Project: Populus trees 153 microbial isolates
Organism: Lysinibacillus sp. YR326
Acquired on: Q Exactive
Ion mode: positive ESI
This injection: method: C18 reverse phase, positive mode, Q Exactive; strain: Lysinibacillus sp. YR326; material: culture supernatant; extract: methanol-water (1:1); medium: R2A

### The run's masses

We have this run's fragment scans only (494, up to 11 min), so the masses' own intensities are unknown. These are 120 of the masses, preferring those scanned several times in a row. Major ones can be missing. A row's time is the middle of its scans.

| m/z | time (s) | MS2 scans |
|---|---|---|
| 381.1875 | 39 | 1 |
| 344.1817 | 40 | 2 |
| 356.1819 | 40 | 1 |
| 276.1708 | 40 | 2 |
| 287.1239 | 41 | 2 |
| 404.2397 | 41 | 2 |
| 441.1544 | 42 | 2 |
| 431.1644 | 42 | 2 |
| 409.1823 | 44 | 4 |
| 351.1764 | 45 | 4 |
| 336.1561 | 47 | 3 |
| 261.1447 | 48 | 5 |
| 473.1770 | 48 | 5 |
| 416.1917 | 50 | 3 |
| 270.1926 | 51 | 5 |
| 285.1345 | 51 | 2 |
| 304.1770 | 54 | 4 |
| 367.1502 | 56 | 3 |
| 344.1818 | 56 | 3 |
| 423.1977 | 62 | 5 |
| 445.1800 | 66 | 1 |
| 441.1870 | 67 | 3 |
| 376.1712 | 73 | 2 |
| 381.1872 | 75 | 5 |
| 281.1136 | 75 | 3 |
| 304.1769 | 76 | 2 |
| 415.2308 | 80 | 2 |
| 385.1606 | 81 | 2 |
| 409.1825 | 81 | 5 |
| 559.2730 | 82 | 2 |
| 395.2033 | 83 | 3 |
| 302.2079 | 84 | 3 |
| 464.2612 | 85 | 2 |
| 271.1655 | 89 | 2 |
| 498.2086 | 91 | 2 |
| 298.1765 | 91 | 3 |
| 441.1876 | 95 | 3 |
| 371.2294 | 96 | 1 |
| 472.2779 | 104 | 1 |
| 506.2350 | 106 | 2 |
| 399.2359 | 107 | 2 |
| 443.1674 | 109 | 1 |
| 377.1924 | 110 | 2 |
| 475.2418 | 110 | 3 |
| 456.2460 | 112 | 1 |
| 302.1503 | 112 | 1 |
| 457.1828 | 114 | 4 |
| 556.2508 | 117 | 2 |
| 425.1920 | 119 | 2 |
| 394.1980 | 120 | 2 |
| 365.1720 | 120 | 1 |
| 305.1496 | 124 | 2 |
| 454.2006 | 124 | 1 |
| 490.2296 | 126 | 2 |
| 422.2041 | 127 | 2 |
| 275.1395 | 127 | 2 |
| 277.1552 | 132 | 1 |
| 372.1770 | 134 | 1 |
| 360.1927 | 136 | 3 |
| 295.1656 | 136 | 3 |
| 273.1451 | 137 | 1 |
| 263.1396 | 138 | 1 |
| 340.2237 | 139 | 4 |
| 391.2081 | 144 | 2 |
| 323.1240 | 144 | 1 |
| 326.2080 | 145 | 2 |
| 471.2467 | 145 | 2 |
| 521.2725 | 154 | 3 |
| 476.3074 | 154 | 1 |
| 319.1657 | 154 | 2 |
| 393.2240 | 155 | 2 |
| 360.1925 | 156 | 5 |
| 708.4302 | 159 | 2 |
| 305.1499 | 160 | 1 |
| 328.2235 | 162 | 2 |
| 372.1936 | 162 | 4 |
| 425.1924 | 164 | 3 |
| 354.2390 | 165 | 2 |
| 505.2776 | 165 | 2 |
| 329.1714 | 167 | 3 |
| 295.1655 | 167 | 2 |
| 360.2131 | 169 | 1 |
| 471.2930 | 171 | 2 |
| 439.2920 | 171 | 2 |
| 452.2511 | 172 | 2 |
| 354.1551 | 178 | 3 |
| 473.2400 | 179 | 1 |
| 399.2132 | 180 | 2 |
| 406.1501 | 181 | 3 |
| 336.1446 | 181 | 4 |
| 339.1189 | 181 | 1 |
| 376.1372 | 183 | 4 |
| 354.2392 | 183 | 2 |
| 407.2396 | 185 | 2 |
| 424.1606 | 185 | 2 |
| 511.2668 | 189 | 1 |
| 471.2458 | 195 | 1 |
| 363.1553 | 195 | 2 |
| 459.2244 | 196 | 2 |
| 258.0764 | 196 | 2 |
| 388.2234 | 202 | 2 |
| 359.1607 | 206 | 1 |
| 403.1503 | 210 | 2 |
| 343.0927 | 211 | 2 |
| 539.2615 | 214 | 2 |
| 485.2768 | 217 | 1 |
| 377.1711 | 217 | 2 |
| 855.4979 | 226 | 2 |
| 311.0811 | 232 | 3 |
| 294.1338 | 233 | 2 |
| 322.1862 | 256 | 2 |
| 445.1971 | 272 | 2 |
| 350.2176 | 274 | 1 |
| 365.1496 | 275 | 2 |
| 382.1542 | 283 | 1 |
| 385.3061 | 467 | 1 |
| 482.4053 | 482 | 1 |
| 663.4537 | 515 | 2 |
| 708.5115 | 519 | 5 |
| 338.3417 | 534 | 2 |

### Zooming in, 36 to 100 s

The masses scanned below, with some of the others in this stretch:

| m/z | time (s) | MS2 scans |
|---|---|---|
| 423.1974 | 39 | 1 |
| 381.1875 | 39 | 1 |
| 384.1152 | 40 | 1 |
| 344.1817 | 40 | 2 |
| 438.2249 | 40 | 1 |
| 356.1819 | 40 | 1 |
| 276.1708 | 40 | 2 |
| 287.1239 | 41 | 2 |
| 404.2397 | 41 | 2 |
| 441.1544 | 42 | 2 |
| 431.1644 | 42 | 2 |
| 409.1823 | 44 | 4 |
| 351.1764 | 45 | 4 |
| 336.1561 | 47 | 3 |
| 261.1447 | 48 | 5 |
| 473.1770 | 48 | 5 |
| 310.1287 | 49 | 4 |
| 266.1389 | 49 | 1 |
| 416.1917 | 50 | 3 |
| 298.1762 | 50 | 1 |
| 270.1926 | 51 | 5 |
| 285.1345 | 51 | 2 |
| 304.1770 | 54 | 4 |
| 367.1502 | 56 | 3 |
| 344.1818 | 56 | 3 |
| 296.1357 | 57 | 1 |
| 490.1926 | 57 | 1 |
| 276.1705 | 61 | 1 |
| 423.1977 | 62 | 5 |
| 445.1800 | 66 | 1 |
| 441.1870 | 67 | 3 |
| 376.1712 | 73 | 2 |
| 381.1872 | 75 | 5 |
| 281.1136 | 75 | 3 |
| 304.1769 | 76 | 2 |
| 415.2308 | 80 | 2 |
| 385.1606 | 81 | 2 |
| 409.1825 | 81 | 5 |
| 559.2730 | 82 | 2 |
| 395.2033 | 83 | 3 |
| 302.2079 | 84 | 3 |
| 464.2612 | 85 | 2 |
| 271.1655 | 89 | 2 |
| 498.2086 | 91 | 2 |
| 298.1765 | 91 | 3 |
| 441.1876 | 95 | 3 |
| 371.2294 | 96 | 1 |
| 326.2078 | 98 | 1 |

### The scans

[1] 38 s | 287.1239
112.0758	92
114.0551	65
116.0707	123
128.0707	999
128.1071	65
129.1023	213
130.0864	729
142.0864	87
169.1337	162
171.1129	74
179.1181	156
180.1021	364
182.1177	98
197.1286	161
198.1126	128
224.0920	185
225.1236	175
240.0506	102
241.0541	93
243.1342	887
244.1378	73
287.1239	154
Composition C12H19N2O6+; not identified further. Class: Carboxylic acids and derivatives.
Assigned peaks:
- 112.0758 C6H10NO+ loss of C6H9NO5
- 114.0551 C5H8NO2+ loss of C7H11NO4
- 116.0707 C5H10NO2+ loss of C7H9NO4
- 128.0707 C6H10NO2+ loss of C6H9NO4
- 128.1071 C7H14NO+ loss of C5H5NO5
- 129.1023 C6H13N2O+ loss of C6H6O5
- 130.0864 C6H12NO2+ loss of C6H7NO4
- 142.0864 C7H12NO2+ loss of C5H7NO4
- 169.1337 C9H17N2O+ loss of C3H2O5
- 171.1129 C8H15N2O2+ loss of C4H4O4
- 179.1181 C10H15N2O+ loss of C2H4O5
- 180.1021 C10H14NO2+ loss of C2H5NO4
- 182.1177 C10H16NO2+ loss of C2H3NO4
- 197.1286 C10H17N2O2+ loss of C2H2O4
- 198.1126 C10H16NO3+ loss of C2H3NO3
- 224.0920 C11H14NO4+ loss of CH5NO2
- 225.1236 C11H17N2O3+ loss of CH2O3
- 243.1342 C11H19N2O4+ loss of CO2
- 287.1239 C12H19N2O6+ precursor

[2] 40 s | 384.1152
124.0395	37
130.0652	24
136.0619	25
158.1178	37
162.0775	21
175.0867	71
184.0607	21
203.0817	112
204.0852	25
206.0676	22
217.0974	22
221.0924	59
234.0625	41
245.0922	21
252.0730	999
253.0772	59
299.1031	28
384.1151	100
Level 3: C14H17N5O8 | [M+H]+ | S-N6-succinyladenosine or isomer | O=C(O)CC(Nc1ncnc2c1ncn2C1OC(CO)C(O)C1O)C(=O)O. Class: Purine nucleosides.
Assigned peaks:
- 136.0619 C5H6N5+
- 162.0775 C7H8N5+
- 206.0676 C8H8N5O2+ loss of C6H10O6
- 234.0625 C9H8N5O3+ loss of C5H10O5
- 252.0730 C9H10N5O4+ loss of C5H8O4
- 384.1151 C14H18N5O8+ precursor

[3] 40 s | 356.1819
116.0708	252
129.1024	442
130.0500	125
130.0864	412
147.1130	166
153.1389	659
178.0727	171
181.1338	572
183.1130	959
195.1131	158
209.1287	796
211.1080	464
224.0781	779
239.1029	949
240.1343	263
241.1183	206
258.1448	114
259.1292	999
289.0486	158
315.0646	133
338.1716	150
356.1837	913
C16H26N3O6+; most likely C16H25N3O6 as [M+H]+. No structure assigned.
Assigned peaks:
- 116.0708 C5H10NO2+
- 129.1024 C6H13N2O+
- 130.0500 C5H8NO3+
- 130.0864 C6H12NO2+
- 147.1130 C6H15N2O2+
- 153.1389 C9H17N2+
- 181.1338 C10H17N2O+ loss of C6H9NO5
- 183.1130 C9H15N2O2+ loss of C7H11NO4
- 195.1131 C10H15N2O2+ loss of C6H11NO4
- 209.1287 C11H17N2O2+ loss of C5H9NO4
- 211.1080 C10H15N2O3+ loss of C6H11NO3
- 239.1029 C11H15N2O4+ loss of C5H11NO2
- 240.1343 C11H18N3O3+ loss of C5H8O3
- 241.1183 C11H17N2O4+ loss of C5H9NO2
- 258.1448 C11H20N3O4+ loss of C5H6O2
- 259.1292 C11H19N2O5+ loss of C5H7NO
- 338.1716 C16H24N3O5+ loss of H2O
- 356.1837 C16H26N3O6+ precursor

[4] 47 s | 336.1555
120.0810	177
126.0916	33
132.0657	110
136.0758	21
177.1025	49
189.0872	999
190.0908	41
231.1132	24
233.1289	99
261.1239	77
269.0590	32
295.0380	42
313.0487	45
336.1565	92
C16H22N3O5+; most likely C16H21N3O5 as [M+H]+. No structure assigned. Class: Carboxylic acids and derivatives.
Assigned peaks:
- 132.0657 C5H10NO3+
- 177.1025 C10H13N2O+ loss of C6H9NO4
- 189.0872 C7H13N2O4+ loss of C9H9NO
- 233.1289 C13H17N2O2+ loss of C3H5NO3
- 261.1239 C14H17N2O3+ loss of C2H5NO2
- 336.1565 C16H22N3O5+ precursor
Candidates for C16H21N3O5 [M+H]+, with the chance of each:
- NC(Cc1ccccc1)C(=O)NCC(=O)N1CC(O)CC1C(=O)O (in silico) (0.14)
- NC(Cc1ccccc1)C(=O)N1CC(O)CC1C(=O)NCC(=O)O (in silico) (0.06)
- something else (0.80)

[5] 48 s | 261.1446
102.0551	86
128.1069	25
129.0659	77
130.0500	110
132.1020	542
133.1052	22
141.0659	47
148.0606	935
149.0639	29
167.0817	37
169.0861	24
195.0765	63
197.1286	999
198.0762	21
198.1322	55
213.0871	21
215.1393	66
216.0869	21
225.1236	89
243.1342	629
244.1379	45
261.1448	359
Composition C11H21N2O5+; not identified further. Class: Carboxylic acids and derivatives.
Assigned peaks:
- 102.0551 C4H8NO2+ loss of C7H13NO3
- 129.0659 C5H9N2O2+ loss of C6H12O3
- 130.0500 C5H8NO3+ loss of C6H13NO2
- 132.1020 C6H14NO2+ loss of C5H7NO3
- 141.0659 C6H9N2O2+ loss of C5H12O3
- 148.0606 C5H10NO4+ loss of C6H11NO
- 195.0765 C9H11N2O3+
- 197.1286 C10H17N2O2+ loss of CH2O2 + H2O
- 215.1393 C10H19N2O3+ loss of CH2O2
- 225.1236 C11H17N2O3+ loss of 2 H2O
- 243.1342 C11H19N2O4+ loss of H2O
- 261.1448 C11H21N2O5+ precursor

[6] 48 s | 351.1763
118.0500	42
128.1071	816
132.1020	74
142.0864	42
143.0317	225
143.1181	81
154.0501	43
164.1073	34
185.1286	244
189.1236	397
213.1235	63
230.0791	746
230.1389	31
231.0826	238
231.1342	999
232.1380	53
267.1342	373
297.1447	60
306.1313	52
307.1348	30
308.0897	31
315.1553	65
C14H27N2O8+; most likely C14H26N2O8 as [M+H]+. No structure assigned.
Assigned peaks:
- 118.0500 C4H8NO3+
- 128.1071 C7H14NO+
- 132.1020 C6H14NO2+
- 142.0864 C7H12NO2+
- 143.1181 C7H15N2O+
- 154.0501 C7H8NO3+
- 185.1286 C9H17N2O2+ loss of C5H10O6
- 189.1236 C8H17N2O3+ loss of C6H10O5
- 213.1235 C10H17N2O3+ loss of C4H10O5
- 230.0791 C10H14O6+•
- 231.1342 C10H19N2O4+ loss of C4H8O4
- 267.1342 C13H19N2O4+
- 297.1447 C14H21N2O5+ loss of 3 H2O
- 315.1553 C14H23N2O6+ loss of 2 H2O

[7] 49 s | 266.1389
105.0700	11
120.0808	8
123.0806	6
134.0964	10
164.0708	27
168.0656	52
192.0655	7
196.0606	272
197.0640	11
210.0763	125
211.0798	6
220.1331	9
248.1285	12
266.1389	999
Composition C14H20NO4+; not identified further.
Assigned peaks:
- 105.0700 C8H9+ loss of C6H11NO4
- 164.0708 C9H10NO2+ loss of C5H10O2
- 168.0656 C8H10NO3+ loss of C6H10O
- 196.0606 C9H10NO4+ loss of C5H10
- 210.0763 C10H12NO4+ loss of C4H8
- 248.1285 C14H18NO3+ loss of H2O
- 266.1389 C14H20NO4+ precursor

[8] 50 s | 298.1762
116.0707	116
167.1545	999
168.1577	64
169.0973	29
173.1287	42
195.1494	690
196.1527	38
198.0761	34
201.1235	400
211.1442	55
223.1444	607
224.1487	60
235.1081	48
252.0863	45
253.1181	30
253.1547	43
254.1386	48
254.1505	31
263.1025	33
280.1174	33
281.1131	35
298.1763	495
Best ion formula, uncertain: C14H24N3O4+.
Assigned peaks:
- 116.0707 C5H10NO2+ loss of C9H14N2O2
- 167.1545 C10H19N2+ loss of C4H5NO4
- 173.1287 C8H17N2O2+ loss of C6H7NO2
- 195.1494 C11H19N2O+ loss of C3H5NO3
- 201.1235 C9H17N2O3+ loss of C5H7NO
- 211.1442 C11H19N2O2+ loss of C3H5NO2
- 223.1444 C12H19N2O2+ loss of C2H5NO2
- 235.1081 C12H15N2O3+
- 253.1547 C13H21N2O3+ loss of CH3NO
- 254.1386 C13H20NO4+ loss of CH4N2
- 298.1763 C14H24N3O4+ precursor

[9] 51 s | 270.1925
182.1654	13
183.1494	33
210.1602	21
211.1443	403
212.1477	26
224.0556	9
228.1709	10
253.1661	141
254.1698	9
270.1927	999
C12H24N5O2+; most likely C12H23N5O2 as [M+H]+. No structure assigned. Class: Carboxylic acids and derivatives.
Assigned peaks:
- 183.1494 C10H19N2O+ loss of C2H5N3O
- 210.1602 C11H20N3O+ loss of CH4N2O
- 211.1443 C11H19N2O2+ loss of CH5N3
- 253.1661 C12H21N4O2+ loss of NH3
- 270.1927 C12H24N5O2+ precursor
Candidates for C12H23N5O2 [M+H]+, with the chance of each:
- cyclo(L-Leu-Arg), CC(C)CC1NC(=O)C(CCCNC(=N)N)NC1=O (0.43)
- CCC(C)C1NC(=O)C(CCCNC(=N)N)NC1=O (in silico) (0.04)
- something else (0.53)

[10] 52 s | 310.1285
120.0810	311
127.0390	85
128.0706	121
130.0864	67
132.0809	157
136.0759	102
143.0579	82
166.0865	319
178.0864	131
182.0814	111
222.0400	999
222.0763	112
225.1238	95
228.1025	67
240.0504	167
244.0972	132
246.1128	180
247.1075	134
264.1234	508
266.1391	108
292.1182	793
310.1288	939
C15H20NO6+; most likely C15H19NO6 as [M+H]+. No structure assigned. Class: Carboxylic acids and derivatives.
Assigned peaks:
- 127.0390 C6H7O3+ loss of C9H13NO3
- 128.0706 C6H10NO2+ loss of C9H10O4
- 130.0864 C6H12NO2+ loss of C9H8O4
- 132.0809 C9H10N+ loss of C6H10O6
- 136.0759 C8H10NO+ loss of C7H10O5
- 166.0865 C9H12NO2+ loss of C6H8O4
- 178.0864 C10H12NO2+ loss of C5H8O4
- 182.0814 C9H12NO3+ loss of C6H8O3
- 222.0400 C10H8NO5+ loss of C5H12O
- 222.0763 C11H12NO4+ loss of C4H8O2
- 228.1025 C14H14NO2+
- 240.0504 C10H10NO6+ loss of C5H10
- 244.0972 C14H14NO3+
- 246.1128 C14H16NO3+ loss of CH2O2 + H2O
- 264.1234 C14H18NO4+ loss of CH2O2
- 266.1391 C14H20NO4+ loss of CO2
- 292.1182 C15H18NO5+ loss of H2O
- 310.1288 C15H20NO6+ precursor

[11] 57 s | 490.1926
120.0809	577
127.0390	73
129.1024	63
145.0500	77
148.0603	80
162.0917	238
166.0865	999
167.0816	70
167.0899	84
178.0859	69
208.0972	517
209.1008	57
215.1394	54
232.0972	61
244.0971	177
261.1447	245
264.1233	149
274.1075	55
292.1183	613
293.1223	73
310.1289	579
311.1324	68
C21H32NO12+; most likely C21H31NO12 as [M+H]+. No structure assigned. Class: Carboxylic acids and derivatives.
Assigned peaks:
- 127.0390 C6H7O3+
- 145.0500 C6H9O4+
- 148.0603 C5H10NO4+
- 162.0917 C10H12NO+
- 166.0865 C9H12NO2+
- 178.0859 C10H12NO2+
- 208.0972 C11H14NO3+
- 232.0972 C13H14NO3+
- 244.0971 C14H14NO3+
- 264.1233 C14H18NO4+
- 292.1183 C15H18NO5+ loss of C6H14O7
- 310.1289 C15H20NO6+ loss of C6H12O6
Candidates for C21H31NO12 [M+H]+, with the chance of each:
- O=C(O)C(Cc1ccccc1)NCC1(O)OCC(O)C(OC2OC(CO)C(O)C(O)C2O)C1O (0.09)
- O=C(O)C(Cc1ccccc1)NC1OC(CO)C(OC2OC(CO)C(O)C(O)C2O)C(O)C1O (0.03)
- something else (0.88)

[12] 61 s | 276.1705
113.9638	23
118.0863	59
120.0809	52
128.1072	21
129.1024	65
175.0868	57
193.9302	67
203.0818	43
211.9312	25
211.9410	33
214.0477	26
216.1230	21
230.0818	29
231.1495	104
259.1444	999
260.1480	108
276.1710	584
Composition C15H22N3O2+; not identified further. Class: Carboxylic acids and derivatives.
Assigned peaks:
- 118.0863 C5H12NO2+ loss of C10H10N2
- 129.1024 C6H13N2O+ loss of C9H9NO
- 175.0868 C10H11N2O+ loss of C5H11NO
- 203.0818 C11H11N2O2+ loss of C4H11N
- 231.1495 C14H19N2O+ loss of CH3NO
- 259.1444 C15H19N2O2+ loss of NH3
- 276.1710 C15H22N3O2+ precursor
Candidates for C15H21N3O2 [M+H]+, with the chance of each:
- 3-(4-aminobutyl)-6-benzylpiperazine-2,5-dione, NCCCCC1NC(=O)C(Cc2ccccc2)NC1=O (0.39)
- something else (0.61)

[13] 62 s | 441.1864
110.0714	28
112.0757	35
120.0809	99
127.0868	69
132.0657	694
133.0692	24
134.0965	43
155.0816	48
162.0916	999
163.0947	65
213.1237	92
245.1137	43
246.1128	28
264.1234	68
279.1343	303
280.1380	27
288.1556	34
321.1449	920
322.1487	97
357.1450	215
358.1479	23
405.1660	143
C20H29N2O9+; most likely C20H28N2O9 as [M+H]+. No structure assigned. Class: Carboxylic acids and derivatives.
Assigned peaks:
- 127.0868 C6H11N2O+
- 132.0657 C5H10NO3+
- 134.0965 C9H12N+
- 155.0816 C7H11N2O2+
- 162.0916 C10H12NO+
- 213.1237 C10H17N2O3+
- 245.1137 C10H17N2O5+ loss of C10H12O4
- 264.1234 C14H18NO4+ loss of C6H11NO5
- 279.1343 C14H19N2O4+ loss of C6H10O5
- 321.1449 C16H21N2O5+ loss of C4H8O4
- 357.1450 C19H21N2O5+
- 405.1660 C20H25N2O7+ loss of 2 H2O

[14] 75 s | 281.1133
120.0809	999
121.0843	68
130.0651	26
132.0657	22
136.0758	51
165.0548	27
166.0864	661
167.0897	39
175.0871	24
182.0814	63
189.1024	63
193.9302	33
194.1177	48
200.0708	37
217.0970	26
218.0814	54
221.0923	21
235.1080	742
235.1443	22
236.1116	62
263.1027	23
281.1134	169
[M+H]+ of C13H16N2O5. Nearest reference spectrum Asp-Phe, C(Cc1ccccc1)(N=C(O)C(N)CC(=O)O)C(=O)O; the fit is partial, so an isomer is as likely. Class: Organic acids and derivatives > Carboxylic acids and derivatives.
Assigned peaks:
- 130.0651 C9H8N+ loss of C4H9NO5
- 166.0864 C9H12NO2+ loss of C4H5NO3
- 175.0871 C10H11N2O+ loss of C3H6O4
- 200.0708 C12H10NO2+
- 217.0970 C12H13N2O2+ loss of CH2O2 + H2O
- 221.0923 C11H13N2O3+ loss of C2H4O2
- 235.1080 C12H15N2O3+ loss of CH2O2
- 281.1134 C13H17N2O5+ precursor

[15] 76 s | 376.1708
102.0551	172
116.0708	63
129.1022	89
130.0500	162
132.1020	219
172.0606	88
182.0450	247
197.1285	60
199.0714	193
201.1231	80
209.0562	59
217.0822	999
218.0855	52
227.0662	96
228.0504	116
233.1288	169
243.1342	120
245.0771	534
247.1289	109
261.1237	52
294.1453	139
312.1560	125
C15H26N3O8+; most likely C15H25N3O8 as [M+H]+. No structure assigned.
Assigned peaks:
- 102.0551 C4H8NO2+
- 116.0708 C5H10NO2+
- 129.1022 C6H13N2O+
- 130.0500 C5H8NO3+
- 132.1020 C6H14NO2+
- 172.0606 C7H10NO4+
- 182.0450 C8H8NO4+ loss of C7H18N2O4
- 197.1285 C10H17N2O2+ loss of C5H9NO6
- 199.0714 C8H11N2O4+ loss of C7H15NO4
- 201.1231 C9H17N2O3+ loss of C6H9NO5
- 217.0822 C8H13N2O5+ loss of C7H13NO3
- 227.0662 C9H11N2O5+ loss of C6H15NO3
- 228.0504 C9H10NO6+ loss of C6H16N2O2
- 233.1288 C13H17N2O2+
- 243.1342 C11H19N2O4+ loss of C4H7NO4
- 245.0771 C9H13N2O6+ loss of C6H13NO2
- 247.1289 C10H19N2O5+ loss of C5H7NO3
- 261.1237 C14H17N2O3+
- 294.1453 C14H20N3O4+
- 312.1560 C14H22N3O5+ loss of CH2O2 + H2O

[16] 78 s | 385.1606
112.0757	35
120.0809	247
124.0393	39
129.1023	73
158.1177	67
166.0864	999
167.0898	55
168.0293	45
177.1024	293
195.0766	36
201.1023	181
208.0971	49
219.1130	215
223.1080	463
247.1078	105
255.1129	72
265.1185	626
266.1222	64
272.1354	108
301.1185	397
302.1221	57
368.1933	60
C17H25N2O8+; most likely C17H24N2O8 as [M+H]+. No structure assigned. Class: Carboxylic acids and derivatives.
Assigned peaks:
- 129.1023 C6H13N2O+
- 158.1177 C8H16NO2+
- 166.0864 C9H12NO2+
- 168.0293 C7H6NO4+
- 177.1024 C10H13N2O+
- 201.1023 C12H13N2O+ loss of C5H12O7
- 208.0971 C11H14NO3+ loss of C6H11NO5
- 219.1130 C12H15N2O2+ loss of C5H10O6
- 223.1080 C11H15N2O3+ loss of C6H10O5
- 247.1078 C13H15N2O3+ loss of C4H10O5
- 255.1129 C15H15N2O2+
- 265.1185 C13H17N2O4+ loss of C4H8O4
- 301.1185 C16H17N2O4+

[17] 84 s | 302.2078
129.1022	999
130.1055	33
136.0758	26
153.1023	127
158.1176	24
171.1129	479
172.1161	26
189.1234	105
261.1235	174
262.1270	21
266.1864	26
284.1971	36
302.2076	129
Composition C14H28N3O4+; not identified further. Class: Carboxylic acids and derivatives.
Assigned peaks:
- 129.1022 C6H13N2O+ loss of C8H15NO3
- 153.1023 C8H13N2O+ loss of C6H15NO3
- 171.1129 C8H15N2O2+ loss of C6H13NO2
- 189.1234 C8H17N2O3+ loss of C6H11NO
- 302.2076 C14H28N3O4+ precursor

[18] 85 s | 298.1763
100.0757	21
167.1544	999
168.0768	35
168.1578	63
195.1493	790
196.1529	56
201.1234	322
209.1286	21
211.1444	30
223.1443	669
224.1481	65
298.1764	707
Best ion formula, uncertain: C14H24N3O4+.
Assigned peaks:
- 167.1544 C10H19N2+ loss of C4H5NO4
- 195.1493 C11H19N2O+ loss of C3H5NO3
- 201.1234 C9H17N2O3+ loss of C5H7NO
- 223.1443 C12H19N2O2+ loss of C2H5NO2
- 298.1764 C14H24N3O4+ precursor

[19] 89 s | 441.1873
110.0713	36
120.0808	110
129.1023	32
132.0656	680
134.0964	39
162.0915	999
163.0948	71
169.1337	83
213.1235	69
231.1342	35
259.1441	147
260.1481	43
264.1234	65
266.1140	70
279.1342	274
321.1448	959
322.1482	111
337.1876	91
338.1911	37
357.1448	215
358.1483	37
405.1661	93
C20H29N2O9+; most likely C20H28N2O9 as [M+H]+. No structure assigned. Class: Carboxylic acids and derivatives.
Assigned peaks:
- 132.0656 C5H10NO3+
- 162.0915 C10H12NO+
- 169.1337 C9H17N2O+
- 213.1235 C10H17N2O3+
- 259.1441 C15H19N2O2+ loss of C5H10O7
- 264.1234 C14H18NO4+ loss of C6H11NO5
- 279.1342 C14H19N2O4+ loss of C6H10O5
- 321.1448 C16H21N2O5+ loss of C4H8O4
- 357.1448 C19H21N2O5+
- 405.1661 C20H25N2O7+ loss of 2 H2O

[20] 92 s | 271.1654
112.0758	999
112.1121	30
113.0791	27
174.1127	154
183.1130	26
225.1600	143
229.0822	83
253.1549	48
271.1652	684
C13H23N2O4+; most likely C13H22N2O4 as [M+H]+. No structure assigned. Class: Carboxylic acids and derivatives.
Assigned peaks:
- 112.0758 C6H10NO+ loss of C7H13NO3
- 174.1127 C8H16NO3+ loss of C5H7NO
- 225.1600 C12H21N2O2+ loss of CH2O2
- 253.1549 C13H21N2O3+ loss of H2O
- 271.1652 C13H23N2O4+ precursor

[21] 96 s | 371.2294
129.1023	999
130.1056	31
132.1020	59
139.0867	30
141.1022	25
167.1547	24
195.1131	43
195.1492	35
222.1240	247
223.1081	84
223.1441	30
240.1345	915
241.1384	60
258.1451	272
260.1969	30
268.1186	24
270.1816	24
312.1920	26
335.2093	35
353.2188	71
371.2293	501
Composition C17H31N4O5+; not identified further.
Assigned peaks:
- 129.1023 C6H13N2O+
- 132.1020 C6H14NO2+
- 195.1131 C10H15N2O2+ loss of C7H16N2O3
- 222.1240 C11H16N3O2+ loss of C6H15NO3
- 223.1081 C11H15N2O3+ loss of C6H16N2O2
- 240.1345 C11H18N3O3+ loss of C6H13NO2
- 258.1451 C11H20N3O4+ loss of C6H11NO
- 353.2188 C17H29N4O4+ loss of H2O
- 371.2293 C17H31N4O5+ precursor

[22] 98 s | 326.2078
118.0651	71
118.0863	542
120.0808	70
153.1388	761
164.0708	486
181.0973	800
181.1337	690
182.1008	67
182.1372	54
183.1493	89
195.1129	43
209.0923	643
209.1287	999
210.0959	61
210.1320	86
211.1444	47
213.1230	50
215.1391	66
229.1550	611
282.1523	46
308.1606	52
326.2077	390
C16H28N3O4+; most likely C16H27N3O4 as [M+H]+. No structure assigned.
Assigned peaks:
- 118.0651 C8H8N+
- 118.0863 C5H12NO2+
- 153.1388 C9H17N2+ loss of C7H11NO4
- 164.0708 C9H10NO2+ loss of C7H18N2O2
- 181.0973 C9H13N2O2+ loss of C7H15NO2
- 181.1337 C10H17N2O+ loss of C6H11NO3
- 183.1493 C10H19N2O+ loss of C6H9NO3
- 195.1129 C10H15N2O2+ loss of C6H13NO2
- 209.0923 C10H13N2O3+ loss of C6H15NO
- 209.1287 C11H17N2O2+ loss of C5H11NO2
- 211.1444 C11H19N2O2+ loss of C5H9NO2
- 213.1230 C10H17N2O3+ loss of C6H11NO
- 215.1391 C10H19N2O3+ loss of C6H9NO
- 229.1550 C11H21N2O3+ loss of C5H7NO
- 326.2077 C16H28N3O4+ precursor

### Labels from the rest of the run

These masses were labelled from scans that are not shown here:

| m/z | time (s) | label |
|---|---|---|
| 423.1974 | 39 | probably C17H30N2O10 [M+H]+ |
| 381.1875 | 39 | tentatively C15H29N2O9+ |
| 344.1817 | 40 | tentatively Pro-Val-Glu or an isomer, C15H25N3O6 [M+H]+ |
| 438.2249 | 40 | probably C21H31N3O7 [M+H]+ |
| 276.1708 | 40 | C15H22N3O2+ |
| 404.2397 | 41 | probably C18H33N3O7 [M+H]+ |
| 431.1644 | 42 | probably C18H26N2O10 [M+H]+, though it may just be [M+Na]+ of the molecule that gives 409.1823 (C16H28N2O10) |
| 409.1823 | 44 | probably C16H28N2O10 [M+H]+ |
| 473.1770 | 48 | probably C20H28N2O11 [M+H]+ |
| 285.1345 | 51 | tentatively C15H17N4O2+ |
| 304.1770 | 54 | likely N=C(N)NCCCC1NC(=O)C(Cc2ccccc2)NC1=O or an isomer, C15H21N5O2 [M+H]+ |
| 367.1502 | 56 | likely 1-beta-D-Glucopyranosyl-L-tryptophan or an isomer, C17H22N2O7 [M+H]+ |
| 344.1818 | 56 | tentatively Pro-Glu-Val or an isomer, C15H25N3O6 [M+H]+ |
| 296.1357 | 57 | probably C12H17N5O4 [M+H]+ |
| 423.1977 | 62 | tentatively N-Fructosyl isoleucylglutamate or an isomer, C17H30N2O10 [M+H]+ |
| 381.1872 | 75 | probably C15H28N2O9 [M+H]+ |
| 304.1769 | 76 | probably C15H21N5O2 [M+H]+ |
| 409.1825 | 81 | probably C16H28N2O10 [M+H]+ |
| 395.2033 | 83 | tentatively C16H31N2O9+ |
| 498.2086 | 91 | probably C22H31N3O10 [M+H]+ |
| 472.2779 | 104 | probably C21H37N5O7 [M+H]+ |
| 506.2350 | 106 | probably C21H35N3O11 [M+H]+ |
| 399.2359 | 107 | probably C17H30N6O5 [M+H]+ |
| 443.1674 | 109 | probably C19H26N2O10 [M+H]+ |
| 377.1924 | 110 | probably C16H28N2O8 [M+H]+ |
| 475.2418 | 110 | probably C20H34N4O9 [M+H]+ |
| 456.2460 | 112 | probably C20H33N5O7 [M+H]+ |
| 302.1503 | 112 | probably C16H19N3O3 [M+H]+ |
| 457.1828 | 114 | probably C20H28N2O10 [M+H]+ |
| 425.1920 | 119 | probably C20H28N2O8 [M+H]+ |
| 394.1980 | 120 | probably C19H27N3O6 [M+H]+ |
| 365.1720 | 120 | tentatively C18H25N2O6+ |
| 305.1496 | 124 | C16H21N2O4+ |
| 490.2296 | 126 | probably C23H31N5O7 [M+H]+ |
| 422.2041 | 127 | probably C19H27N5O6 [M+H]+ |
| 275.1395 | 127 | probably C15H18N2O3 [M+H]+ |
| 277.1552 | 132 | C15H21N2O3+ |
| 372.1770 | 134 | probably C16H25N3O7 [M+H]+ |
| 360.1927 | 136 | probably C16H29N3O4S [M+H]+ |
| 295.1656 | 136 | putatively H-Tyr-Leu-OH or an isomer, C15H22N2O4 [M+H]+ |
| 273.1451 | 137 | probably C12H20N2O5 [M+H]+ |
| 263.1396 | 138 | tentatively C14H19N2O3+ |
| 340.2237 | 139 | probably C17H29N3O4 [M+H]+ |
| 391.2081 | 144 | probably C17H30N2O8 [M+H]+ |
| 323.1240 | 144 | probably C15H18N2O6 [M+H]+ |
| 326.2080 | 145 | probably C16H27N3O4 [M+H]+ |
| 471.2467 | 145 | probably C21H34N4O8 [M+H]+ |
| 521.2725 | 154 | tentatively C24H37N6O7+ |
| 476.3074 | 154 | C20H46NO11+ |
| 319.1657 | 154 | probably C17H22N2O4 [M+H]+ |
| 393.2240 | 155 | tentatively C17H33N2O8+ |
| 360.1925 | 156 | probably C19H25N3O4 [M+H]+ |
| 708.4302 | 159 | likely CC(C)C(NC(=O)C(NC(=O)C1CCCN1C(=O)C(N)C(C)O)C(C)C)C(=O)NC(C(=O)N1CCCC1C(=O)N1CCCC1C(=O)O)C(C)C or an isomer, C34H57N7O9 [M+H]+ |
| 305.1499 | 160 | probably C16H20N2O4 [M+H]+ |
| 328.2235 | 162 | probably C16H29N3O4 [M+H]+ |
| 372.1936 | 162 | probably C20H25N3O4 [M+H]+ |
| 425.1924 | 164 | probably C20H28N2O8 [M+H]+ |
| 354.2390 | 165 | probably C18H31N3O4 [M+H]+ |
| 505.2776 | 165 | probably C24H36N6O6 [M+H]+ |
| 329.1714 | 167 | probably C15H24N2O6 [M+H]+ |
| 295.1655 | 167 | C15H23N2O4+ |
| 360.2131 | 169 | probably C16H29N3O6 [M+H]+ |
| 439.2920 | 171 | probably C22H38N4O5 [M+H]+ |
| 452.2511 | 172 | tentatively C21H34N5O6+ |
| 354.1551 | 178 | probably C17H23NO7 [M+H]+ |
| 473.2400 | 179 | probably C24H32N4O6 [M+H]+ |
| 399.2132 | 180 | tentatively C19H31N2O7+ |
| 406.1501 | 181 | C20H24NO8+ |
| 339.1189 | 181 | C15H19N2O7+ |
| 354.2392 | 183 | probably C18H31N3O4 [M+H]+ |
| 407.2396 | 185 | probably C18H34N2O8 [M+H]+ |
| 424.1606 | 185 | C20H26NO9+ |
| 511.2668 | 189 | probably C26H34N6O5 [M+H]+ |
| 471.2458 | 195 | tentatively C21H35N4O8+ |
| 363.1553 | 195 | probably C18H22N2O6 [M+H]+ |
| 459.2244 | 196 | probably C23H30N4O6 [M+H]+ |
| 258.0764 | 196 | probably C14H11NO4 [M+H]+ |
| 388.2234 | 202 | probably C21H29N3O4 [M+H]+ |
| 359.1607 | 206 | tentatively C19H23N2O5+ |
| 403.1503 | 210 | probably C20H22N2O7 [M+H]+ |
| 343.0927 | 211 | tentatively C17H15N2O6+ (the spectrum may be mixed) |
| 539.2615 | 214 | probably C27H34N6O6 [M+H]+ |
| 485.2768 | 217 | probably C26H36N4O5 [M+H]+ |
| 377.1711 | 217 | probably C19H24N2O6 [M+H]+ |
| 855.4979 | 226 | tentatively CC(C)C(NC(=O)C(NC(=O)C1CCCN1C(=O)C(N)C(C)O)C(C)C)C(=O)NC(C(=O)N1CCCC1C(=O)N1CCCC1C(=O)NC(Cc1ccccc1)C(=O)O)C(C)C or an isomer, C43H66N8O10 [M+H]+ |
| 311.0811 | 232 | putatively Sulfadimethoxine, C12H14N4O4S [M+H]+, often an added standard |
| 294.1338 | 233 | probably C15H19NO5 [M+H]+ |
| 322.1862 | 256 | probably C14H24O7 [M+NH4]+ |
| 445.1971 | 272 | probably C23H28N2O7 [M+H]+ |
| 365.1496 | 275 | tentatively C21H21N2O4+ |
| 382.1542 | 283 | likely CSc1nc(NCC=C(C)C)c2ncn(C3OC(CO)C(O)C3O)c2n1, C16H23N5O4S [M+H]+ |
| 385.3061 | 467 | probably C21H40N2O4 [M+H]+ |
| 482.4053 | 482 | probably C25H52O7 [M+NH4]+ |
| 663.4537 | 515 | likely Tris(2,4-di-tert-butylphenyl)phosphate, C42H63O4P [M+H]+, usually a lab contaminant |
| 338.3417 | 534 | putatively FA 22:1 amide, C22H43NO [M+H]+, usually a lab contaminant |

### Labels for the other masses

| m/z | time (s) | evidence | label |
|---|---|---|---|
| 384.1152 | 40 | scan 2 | tentatively S-N6-succinyladenosine or an isomer, C14H17N5O8 [M+H]+ |
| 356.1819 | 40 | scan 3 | probably C16H25N3O6 [M+H]+ |
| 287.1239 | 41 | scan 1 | C12H19N2O6+ |
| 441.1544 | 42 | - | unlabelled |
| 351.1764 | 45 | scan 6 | probably C14H26N2O8 [M+H]+ |
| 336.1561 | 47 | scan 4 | probably C16H21N3O5 [M+H]+ |
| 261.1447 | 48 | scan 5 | C11H21N2O5+ |
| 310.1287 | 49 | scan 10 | probably C15H19NO6 [M+H]+ |
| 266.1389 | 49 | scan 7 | C14H20NO4+ |
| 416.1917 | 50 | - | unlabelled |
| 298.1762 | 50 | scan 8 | tentatively C14H24N3O4+ |
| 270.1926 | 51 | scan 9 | probably C12H23N5O2 [M+H]+ |
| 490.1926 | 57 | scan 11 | probably C21H31NO12 [M+H]+ |
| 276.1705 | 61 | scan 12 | C15H22N3O2+ |
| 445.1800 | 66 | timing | probably [M+Na]+ of the molecule that gives 423.1977 (tentatively N-Fructosyl isoleucylglutamate or an isomer) |
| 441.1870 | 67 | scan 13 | probably C20H28N2O9 [M+H]+ |
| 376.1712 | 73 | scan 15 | probably C15H25N3O8 [M+H]+ |
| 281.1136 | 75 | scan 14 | tentatively Asp-Phe or an isomer, C13H16N2O5 [M+H]+ |
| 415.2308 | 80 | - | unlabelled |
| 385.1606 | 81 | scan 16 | probably C17H24N2O8 [M+H]+ |
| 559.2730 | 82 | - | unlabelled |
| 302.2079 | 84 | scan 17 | C14H28N3O4+ |
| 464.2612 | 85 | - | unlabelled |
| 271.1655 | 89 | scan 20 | probably C13H22N2O4 [M+H]+ |
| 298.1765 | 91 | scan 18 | tentatively C14H24N3O4+ |
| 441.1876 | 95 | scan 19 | probably C20H28N2O9 [M+H]+ |
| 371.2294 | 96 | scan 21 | C17H31N4O5+ |
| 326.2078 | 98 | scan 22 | probably C16H27N3O4 [M+H]+ |
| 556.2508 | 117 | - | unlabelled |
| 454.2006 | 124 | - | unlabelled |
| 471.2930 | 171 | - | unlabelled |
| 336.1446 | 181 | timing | probably [M+H-H2O]+ of the molecule that gives 354.1551 (C17H23NO7) |
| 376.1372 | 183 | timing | probably [M+Na]+ of the molecule that gives 354.1551 (C17H23NO7) |
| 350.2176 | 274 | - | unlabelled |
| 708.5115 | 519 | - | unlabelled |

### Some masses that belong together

- At 62 s, 2 masses probably come from one molecule, tentatively N-Fructosyl isoleucylglutamate or an isomer (C17H30N2O10): 423.1977 [M+H]+ and 445.1800 [M+Na]+.
- At 178 s, 3 masses probably come from one molecule, C17H23NO7: 354.1551 [M+H]+, 376.1372 [M+Na]+ and 336.1446 [M+H-H2O]+.